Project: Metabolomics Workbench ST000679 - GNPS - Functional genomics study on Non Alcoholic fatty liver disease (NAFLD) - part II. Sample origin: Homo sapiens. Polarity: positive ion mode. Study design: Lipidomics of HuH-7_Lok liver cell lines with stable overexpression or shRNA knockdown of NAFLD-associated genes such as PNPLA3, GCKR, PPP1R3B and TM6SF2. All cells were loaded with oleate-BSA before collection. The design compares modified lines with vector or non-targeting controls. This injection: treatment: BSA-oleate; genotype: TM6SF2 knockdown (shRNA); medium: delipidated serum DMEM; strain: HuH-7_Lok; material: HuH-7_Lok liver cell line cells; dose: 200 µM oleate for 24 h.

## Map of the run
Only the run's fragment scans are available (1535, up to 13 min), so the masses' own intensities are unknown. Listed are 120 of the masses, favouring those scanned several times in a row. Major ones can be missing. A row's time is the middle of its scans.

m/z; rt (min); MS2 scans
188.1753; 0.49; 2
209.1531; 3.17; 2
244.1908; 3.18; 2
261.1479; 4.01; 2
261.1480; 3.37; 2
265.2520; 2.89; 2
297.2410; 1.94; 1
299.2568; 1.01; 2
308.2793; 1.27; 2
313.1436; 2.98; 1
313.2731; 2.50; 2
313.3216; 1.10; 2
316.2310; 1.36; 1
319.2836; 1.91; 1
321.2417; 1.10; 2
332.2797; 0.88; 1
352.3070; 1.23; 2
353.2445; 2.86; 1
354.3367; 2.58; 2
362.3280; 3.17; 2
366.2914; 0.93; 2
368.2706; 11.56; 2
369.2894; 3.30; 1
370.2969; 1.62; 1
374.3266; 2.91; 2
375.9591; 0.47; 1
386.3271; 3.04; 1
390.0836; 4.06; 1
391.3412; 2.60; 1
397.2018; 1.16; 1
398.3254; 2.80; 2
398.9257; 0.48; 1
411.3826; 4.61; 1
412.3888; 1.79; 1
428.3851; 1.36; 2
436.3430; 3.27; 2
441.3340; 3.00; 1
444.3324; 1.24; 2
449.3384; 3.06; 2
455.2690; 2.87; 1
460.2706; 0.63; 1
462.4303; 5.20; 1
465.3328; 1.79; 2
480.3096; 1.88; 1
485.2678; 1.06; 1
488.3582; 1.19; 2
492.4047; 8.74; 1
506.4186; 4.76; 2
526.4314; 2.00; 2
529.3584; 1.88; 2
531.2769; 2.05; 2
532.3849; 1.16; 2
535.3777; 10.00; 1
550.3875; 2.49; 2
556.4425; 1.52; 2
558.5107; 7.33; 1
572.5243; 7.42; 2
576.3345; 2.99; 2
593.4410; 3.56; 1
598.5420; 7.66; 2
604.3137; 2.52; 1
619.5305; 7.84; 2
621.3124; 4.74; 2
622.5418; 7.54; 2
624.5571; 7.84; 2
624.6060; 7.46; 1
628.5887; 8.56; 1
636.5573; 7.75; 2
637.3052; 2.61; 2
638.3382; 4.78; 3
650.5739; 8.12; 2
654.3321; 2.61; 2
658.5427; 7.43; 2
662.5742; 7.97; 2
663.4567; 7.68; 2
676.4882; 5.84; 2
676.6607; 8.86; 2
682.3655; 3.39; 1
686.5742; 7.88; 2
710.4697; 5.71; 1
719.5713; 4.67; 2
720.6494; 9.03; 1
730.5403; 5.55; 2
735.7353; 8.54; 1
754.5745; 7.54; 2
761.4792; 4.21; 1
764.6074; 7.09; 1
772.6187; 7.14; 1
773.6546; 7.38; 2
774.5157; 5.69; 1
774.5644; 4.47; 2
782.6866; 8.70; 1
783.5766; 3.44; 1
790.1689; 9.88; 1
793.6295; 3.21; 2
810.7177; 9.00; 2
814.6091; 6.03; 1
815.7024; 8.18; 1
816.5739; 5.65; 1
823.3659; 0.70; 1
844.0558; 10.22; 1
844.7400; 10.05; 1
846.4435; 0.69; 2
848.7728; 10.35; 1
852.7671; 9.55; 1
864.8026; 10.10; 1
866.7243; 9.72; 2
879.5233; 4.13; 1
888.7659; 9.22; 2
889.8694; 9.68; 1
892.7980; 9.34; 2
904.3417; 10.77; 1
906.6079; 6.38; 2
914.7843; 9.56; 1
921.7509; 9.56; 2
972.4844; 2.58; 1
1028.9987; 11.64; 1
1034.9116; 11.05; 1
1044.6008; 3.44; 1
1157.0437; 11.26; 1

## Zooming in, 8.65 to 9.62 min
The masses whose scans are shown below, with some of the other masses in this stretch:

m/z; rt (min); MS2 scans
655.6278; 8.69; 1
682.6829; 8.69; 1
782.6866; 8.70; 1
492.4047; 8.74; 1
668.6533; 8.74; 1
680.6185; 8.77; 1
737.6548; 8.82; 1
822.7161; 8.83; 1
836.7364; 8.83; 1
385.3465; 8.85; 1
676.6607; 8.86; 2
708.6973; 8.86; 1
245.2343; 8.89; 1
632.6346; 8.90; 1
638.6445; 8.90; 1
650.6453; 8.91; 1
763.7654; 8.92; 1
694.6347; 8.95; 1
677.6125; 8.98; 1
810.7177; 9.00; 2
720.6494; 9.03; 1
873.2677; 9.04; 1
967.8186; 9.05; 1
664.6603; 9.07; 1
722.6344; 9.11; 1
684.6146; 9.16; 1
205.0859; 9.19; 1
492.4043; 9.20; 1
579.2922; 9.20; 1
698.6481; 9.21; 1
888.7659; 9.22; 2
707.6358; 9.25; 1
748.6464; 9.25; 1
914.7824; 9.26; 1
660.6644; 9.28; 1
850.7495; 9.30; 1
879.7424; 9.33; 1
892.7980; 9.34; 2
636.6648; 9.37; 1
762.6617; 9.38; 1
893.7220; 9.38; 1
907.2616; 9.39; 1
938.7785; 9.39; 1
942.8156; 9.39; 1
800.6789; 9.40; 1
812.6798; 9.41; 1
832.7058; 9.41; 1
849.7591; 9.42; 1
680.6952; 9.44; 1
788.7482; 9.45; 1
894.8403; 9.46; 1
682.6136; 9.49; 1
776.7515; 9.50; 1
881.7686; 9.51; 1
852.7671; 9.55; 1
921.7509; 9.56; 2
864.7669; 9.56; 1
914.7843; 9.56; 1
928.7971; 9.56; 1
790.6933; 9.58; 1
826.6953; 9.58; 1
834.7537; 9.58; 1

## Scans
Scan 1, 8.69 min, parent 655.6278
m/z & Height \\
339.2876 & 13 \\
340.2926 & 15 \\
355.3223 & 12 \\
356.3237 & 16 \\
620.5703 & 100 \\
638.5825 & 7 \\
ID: Tentative formulas, best first: C41H83O5+, score 0.35.

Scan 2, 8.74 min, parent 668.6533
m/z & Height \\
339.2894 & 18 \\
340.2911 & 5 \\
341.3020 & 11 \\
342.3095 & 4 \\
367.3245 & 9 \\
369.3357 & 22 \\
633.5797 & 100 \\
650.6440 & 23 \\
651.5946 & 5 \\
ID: Composition C42H86NO4+; not identified further.

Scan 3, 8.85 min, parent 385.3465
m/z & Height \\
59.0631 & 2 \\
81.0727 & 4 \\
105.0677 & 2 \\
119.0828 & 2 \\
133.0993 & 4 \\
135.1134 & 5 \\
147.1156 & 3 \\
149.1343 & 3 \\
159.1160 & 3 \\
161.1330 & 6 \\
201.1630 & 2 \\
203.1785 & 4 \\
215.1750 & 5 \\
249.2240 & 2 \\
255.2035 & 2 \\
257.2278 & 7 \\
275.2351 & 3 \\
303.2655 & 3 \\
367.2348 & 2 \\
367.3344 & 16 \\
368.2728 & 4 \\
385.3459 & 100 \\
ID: Composition C27H45O+; not identified further. Possibly formed in the source.

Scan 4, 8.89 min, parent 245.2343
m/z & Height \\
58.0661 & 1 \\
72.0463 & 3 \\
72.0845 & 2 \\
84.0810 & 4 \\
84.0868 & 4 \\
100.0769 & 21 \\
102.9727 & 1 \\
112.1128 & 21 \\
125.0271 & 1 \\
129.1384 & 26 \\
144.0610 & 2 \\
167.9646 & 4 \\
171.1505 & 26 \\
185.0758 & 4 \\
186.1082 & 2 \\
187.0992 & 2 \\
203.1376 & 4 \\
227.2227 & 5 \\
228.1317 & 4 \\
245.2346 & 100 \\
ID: Best ion formula, uncertain: C12H29N4O+. This spectrum alone may not be enough to confirm it.

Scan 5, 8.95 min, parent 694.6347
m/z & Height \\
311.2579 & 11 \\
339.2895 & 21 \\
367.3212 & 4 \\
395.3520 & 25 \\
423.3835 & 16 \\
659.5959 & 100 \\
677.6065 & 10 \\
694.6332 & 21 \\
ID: DG 40:2, C43H80O5, [M+NH4]+; diacylglycerol by its class-specific fragments.
Assigned peaks:
- 311.2579: C19H35O3+
- 339.2895: C21H39O3+
- 367.3212: C23H43O3+
- 395.3520: C25H47O3+
- 423.3835: C27H51O3+
- 659.5959: C43H79O4+ loss of H2O + NH3
- 677.6065: C43H81O5+ loss of NH3
- 694.6332: C43H84NO5+ precursor

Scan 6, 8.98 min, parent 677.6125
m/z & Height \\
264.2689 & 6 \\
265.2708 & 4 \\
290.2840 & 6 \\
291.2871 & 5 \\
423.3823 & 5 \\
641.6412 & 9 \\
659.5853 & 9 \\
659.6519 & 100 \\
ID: Comes out with scan 5, and together they fit one molecule, C43H80O5, as [M+NH4]+ there and [M+H]+ here. So this ion is probably C43H81O5+.

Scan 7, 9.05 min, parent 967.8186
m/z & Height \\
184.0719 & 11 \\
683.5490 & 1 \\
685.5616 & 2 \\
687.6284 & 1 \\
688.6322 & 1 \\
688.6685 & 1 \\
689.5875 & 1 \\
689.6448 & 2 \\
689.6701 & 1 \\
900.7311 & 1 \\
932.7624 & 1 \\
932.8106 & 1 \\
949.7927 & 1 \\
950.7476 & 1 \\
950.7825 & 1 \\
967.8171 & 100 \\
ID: Best ion formula, uncertain: C57H112N2O7P+.
Assigned peaks:
- 683.5490: C39H76N2O5P+
- 685.5616: C39H78N2O5P+
- 688.6685: C42H91NO3P+
- 967.8171: C57H112N2O7P+ precursor

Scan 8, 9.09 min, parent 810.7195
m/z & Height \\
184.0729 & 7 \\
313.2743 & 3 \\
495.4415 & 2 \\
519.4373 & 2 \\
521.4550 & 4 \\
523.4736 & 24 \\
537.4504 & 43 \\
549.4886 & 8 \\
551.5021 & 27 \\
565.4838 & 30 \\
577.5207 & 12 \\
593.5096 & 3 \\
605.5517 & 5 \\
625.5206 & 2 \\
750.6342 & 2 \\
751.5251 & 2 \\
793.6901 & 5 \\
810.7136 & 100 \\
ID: Likely formula C49H92O7 ([M+NH4]+, ion C49H96NO7+).
Assigned peaks:
- 313.2743: C19H37O3+
- 495.4415: C31H59O4+
- 521.4550: C33H61O4+
- 523.4736: C33H63O4+
- 537.4504: C33H61O5+
- 549.4886: C35H65O4+
- 551.5021: C35H67O4+
- 565.4838: C35H65O5+
- 577.5207: C37H69O4+
- 605.5517: C39H73O4+
- 793.6901: C49H93O7+ loss of NH3
- 810.7136: C49H96NO7+ precursor

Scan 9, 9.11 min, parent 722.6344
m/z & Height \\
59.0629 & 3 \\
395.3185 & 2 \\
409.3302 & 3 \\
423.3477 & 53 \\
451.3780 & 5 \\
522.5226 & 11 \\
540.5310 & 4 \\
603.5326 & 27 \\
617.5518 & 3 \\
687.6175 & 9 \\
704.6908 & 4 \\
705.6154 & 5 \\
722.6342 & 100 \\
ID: Tentative formulas, best first: C44H84NO6+, score 0.16. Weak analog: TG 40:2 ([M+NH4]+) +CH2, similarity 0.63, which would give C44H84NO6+.

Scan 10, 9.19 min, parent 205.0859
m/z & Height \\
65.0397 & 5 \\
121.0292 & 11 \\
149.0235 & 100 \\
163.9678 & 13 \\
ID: Likely Monobutyl phthalate, CCCCOC(=O)c1ccccc1C(=O)O or a close isomer (C12H14O4, [M+H-H2O]+).
Assigned peaks:
- 121.0292: C7H5O2+ loss of C5H8O
- 149.0235: C8H5O3+ loss of C4H8
Candidates for C12H14O4 [M+H-H2O]+, with the chance of each:
- Monobutyl phthalate, CCCCOC(=O)c1ccccc1C(=O)O: 39%
- something else: 61%

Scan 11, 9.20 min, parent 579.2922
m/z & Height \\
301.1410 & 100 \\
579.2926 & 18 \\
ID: Best ion formula, uncertain: C32H44NaO8+. This scan alone may not settle the call.
Assigned peaks:
- 301.1410: C16H22NaO4+
- 579.2926: C32H44NaO8+ precursor

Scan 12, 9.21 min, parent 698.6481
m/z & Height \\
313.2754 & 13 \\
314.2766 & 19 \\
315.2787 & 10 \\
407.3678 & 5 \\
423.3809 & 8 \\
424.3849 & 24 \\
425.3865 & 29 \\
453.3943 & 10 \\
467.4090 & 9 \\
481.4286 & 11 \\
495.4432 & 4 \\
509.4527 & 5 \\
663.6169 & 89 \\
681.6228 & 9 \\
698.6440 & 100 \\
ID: Best ion formula, uncertain: C46H84NO3+. This scan alone may not settle the call.

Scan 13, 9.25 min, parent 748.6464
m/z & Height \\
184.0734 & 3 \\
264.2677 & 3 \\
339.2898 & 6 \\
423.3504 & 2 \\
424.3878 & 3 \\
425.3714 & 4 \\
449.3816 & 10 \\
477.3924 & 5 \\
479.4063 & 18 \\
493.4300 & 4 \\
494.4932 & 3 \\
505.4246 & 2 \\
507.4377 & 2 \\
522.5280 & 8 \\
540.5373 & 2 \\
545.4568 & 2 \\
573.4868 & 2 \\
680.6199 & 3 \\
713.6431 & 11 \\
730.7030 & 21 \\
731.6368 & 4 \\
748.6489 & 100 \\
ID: [M+NH4]+ of TG 43:3, C46H82O6 (rule-based lipid annotation).
Assigned peaks:
- 264.2677: C18H34N+
- 339.2898: C21H39O3+
- 449.3816: C25H53O6+
- 477.3924: C30H53O4+
- 479.4063: C30H55O4+
- 494.4932: C32H64NO2+
- 505.4246: C32H57O4+
- 507.4377: C32H59O4+
- 540.5373: C34H70NO3+
- 545.4568: C35H61O4+
- 573.4868: C37H65O4+ loss of C9H21NO2
- 680.6199: C42H82NO5+ loss of C4H4O
- 748.6489: C46H86NO6+ precursor

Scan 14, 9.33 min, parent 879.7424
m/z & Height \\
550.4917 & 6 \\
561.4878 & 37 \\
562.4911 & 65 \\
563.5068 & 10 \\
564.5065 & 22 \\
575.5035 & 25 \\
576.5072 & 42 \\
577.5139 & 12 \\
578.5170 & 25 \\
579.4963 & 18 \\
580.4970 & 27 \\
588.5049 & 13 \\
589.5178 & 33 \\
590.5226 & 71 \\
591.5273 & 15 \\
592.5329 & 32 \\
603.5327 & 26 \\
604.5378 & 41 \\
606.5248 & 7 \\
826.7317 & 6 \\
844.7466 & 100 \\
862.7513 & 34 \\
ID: Best ion formula, uncertain: C55H100NaO6+.
Assigned peaks:
- 577.5139: C35H70NaO4+

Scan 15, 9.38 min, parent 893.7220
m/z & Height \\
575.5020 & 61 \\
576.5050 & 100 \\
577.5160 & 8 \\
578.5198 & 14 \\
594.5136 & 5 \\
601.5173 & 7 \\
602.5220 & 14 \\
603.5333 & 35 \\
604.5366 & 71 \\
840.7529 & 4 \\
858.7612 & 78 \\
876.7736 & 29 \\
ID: Best ion formula, uncertain: C55H98NaO7+.

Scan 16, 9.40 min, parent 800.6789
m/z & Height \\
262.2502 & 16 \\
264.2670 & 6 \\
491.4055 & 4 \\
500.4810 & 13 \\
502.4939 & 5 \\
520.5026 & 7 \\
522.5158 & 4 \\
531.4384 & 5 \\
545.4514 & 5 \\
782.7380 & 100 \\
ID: Best ion formula, uncertain: C50H90NO6+. This scan alone may not settle the call.

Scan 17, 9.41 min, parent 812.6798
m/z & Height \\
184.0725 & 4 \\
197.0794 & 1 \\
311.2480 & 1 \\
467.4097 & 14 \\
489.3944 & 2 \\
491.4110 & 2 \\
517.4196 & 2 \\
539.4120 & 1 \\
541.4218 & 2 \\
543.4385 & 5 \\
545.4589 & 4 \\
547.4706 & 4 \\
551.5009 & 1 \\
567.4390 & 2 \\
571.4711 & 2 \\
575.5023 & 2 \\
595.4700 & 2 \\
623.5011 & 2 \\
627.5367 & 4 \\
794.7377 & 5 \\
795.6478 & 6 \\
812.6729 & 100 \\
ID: Level 3: TG 48:6 | C51H86O6 | [M+NH4]+.
Assigned peaks:
- 467.4097: C29H55O4+
- 489.3944: C31H53O4+
- 491.4110: C31H55O4+
- 539.4120: C35H55O4+
- 541.4218: C35H57O4+
- 543.4385: C35H59O4+
- 545.4589: C35H61O4+
- 547.4706: C35H63O4+
- 551.5009: C35H67O4+
- 567.4390: C37H59O4+
- 571.4711: C37H63O4+
- 575.5023: C37H67O4+
- 595.4700: C39H63O4+
- 623.5011: C41H67O4+ loss of C10H23NO2
- 627.5367: C41H71O4+ loss of C10H19NO2
- 795.6478: C51H87O6+ loss of NH3
- 812.6729: C51H90NO6+ precursor

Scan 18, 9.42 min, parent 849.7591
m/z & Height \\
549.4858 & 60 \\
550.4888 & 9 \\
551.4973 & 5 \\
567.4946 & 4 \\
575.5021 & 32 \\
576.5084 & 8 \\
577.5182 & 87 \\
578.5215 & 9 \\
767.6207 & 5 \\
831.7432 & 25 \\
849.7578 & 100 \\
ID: Best ion formula, uncertain: C53H101O7+. This ion alone may not settle the call.
Assigned peaks:
- 549.4858: C35H65O4+
- 567.4946: C35H67O5+
- 575.5021: C37H67O4+
- 577.5182: C37H69O4+
- 831.7432: C53H99O6+ loss of H2O
- 849.7578: C53H101O7+ precursor

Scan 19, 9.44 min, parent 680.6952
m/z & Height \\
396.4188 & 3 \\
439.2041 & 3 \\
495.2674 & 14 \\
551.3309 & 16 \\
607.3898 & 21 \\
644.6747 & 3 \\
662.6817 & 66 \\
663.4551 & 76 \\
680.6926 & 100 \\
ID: Composition C44H90NO3+; not identified further.

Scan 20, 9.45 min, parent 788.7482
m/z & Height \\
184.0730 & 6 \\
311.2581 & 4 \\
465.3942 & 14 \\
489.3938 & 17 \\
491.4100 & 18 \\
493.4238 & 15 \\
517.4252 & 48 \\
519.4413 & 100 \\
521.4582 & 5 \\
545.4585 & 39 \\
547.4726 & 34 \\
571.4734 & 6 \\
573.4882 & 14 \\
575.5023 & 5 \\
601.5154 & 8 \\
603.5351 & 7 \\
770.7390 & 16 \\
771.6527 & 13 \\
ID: Best ion formula, uncertain: C51H98NO4+.
Assigned peaks:
- 311.2581: C19H35O3+
- 465.3942: C29H53O4+
- 491.4100: C31H55O4+
- 493.4238: C31H57O4+
- 519.4413: C33H59O4+
- 521.4582: C33H61O4+
- 547.4726: C35H63O4+
- 575.5023: C37H67O4+
- 603.5351: C39H71O4+ loss of C12H27N
- 770.7390: C51H96NO3+ loss of H2O

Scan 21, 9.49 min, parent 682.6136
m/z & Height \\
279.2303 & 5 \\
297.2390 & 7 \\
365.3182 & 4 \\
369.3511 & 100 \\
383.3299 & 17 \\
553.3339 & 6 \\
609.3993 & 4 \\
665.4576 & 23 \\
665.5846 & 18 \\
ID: Likely the lipid CE 18:2;O (C45H76O3, [M+NH4]+). This scan alone may not settle the call.
Assigned peaks:
- 279.2303: C18H31O2+
- 365.3182: C27H41+
- 369.3511: C27H45+
- 383.3299: C27H43O+
- 665.5846: C45H77O3+ loss of NH3

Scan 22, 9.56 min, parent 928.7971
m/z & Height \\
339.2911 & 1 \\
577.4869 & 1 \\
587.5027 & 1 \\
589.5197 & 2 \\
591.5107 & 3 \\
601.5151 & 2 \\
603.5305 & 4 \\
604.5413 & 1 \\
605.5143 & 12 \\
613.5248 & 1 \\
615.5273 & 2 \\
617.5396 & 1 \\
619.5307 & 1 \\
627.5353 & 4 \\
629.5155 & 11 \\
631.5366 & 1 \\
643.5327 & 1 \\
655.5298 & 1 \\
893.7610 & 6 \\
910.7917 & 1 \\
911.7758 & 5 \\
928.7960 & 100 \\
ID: Neutral losses: H2O + NH3 to 893.7610. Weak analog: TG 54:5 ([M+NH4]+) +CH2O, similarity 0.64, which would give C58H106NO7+.

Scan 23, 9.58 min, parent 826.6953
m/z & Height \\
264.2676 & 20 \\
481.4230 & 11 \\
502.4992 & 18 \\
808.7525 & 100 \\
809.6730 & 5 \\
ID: Best ion formula, uncertain: C52H92NO6+.

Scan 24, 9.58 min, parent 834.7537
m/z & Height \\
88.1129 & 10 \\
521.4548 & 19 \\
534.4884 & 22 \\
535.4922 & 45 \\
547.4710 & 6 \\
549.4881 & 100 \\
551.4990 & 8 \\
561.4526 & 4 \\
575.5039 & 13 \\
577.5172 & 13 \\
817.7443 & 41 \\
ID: Best ion formula, uncertain: C52H100NO6+. This ion alone may not settle the call.
Assigned peaks:
- 88.1129: C5H14N+
- 521.4548: C33H61O4+
- 534.4884: C34H64NO3+
- 547.4710: C35H63O4+
- 549.4881: C35H65O4+
- 575.5039: C37H67O4+
- 577.5172: C37H69O4+

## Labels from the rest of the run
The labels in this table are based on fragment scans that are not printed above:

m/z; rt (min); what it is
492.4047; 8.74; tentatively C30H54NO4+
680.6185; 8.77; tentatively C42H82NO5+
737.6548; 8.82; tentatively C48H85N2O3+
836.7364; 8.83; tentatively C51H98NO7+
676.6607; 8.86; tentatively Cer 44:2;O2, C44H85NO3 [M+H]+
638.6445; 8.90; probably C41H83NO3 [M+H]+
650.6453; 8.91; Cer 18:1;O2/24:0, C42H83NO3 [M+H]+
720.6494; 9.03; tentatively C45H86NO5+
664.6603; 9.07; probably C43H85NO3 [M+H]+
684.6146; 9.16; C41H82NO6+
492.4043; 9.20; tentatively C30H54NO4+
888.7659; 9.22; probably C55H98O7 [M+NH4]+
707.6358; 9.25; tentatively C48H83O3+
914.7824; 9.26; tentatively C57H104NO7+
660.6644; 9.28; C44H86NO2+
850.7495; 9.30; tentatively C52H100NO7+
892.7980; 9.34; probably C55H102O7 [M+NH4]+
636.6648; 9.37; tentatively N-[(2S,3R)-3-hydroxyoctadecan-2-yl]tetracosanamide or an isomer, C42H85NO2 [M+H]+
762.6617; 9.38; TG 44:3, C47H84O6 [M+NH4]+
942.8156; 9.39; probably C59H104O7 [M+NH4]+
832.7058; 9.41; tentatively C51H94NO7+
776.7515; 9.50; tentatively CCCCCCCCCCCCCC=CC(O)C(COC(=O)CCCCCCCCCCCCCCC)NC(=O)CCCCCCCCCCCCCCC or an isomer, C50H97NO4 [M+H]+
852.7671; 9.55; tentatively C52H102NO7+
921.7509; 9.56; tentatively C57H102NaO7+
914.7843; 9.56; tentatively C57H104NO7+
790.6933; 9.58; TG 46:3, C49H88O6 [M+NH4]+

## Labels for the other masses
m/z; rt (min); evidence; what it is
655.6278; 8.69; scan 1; unknown
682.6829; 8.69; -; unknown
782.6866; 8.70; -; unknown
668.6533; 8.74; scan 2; probably C42H86NO4+
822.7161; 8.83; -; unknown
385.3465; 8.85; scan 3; probably C27H45O+
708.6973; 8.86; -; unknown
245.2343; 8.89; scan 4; tentatively C12H29N4O+
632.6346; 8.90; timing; probably [M+H-H2O]+ of the molecule that gives 650.6453 (Cer 18:1;O2/24:0)
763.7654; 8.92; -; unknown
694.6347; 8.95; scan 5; DG 40:2, C43H80O5 [M+NH4]+
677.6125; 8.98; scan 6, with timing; probably [M+H]+ of the molecule that gives 694.6347 (DG 40:2)
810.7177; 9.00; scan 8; probably C49H92O7 [M+NH4]+
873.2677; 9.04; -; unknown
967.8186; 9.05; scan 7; tentatively C57H112N2O7P+
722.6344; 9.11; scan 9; unknown
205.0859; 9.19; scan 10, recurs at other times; likely Monobutyl phthalate or an isomer, C12H14O4 [M+H-H2O]+, usually a lab contaminant (perhaps background, or a peak's tail)
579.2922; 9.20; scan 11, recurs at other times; tentatively C32H44NaO8+ (perhaps background, or a peak's tail)
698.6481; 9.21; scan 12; tentatively C46H84NO3+
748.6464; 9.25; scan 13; TG 43:3, C46H82O6 [M+NH4]+
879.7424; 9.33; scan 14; tentatively C55H100NaO6+
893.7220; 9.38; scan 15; tentatively C55H98NaO7+
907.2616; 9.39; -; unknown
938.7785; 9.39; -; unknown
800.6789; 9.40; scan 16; tentatively C50H90NO6+
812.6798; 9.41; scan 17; TG 48:6, C51H86O6 [M+NH4]+
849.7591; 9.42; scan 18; tentatively C53H101O7+
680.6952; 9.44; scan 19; probably C44H90NO3+
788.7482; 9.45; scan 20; tentatively C51H98NO4+
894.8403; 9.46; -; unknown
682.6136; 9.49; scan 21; likely CE 18:2;O, C45H76O3 [M+NH4]+
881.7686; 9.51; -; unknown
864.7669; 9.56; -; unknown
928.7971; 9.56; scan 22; unknown
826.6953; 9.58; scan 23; tentatively C52H92NO6+
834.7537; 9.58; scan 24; tentatively C52H100NO6+

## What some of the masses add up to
- At 8.91 min, 2 masses probably come from one molecule, Cer 18:1;O2/24:0 (C42H83NO3): 650.6453 [M+H]+ and 632.6346 [M+H-H2O]+.
- At 8.95 min, 2 masses probably come from one molecule, DG 40:2 (C43H80O5): 694.6347 [M+NH4]+ and 677.6125 [M+H]+.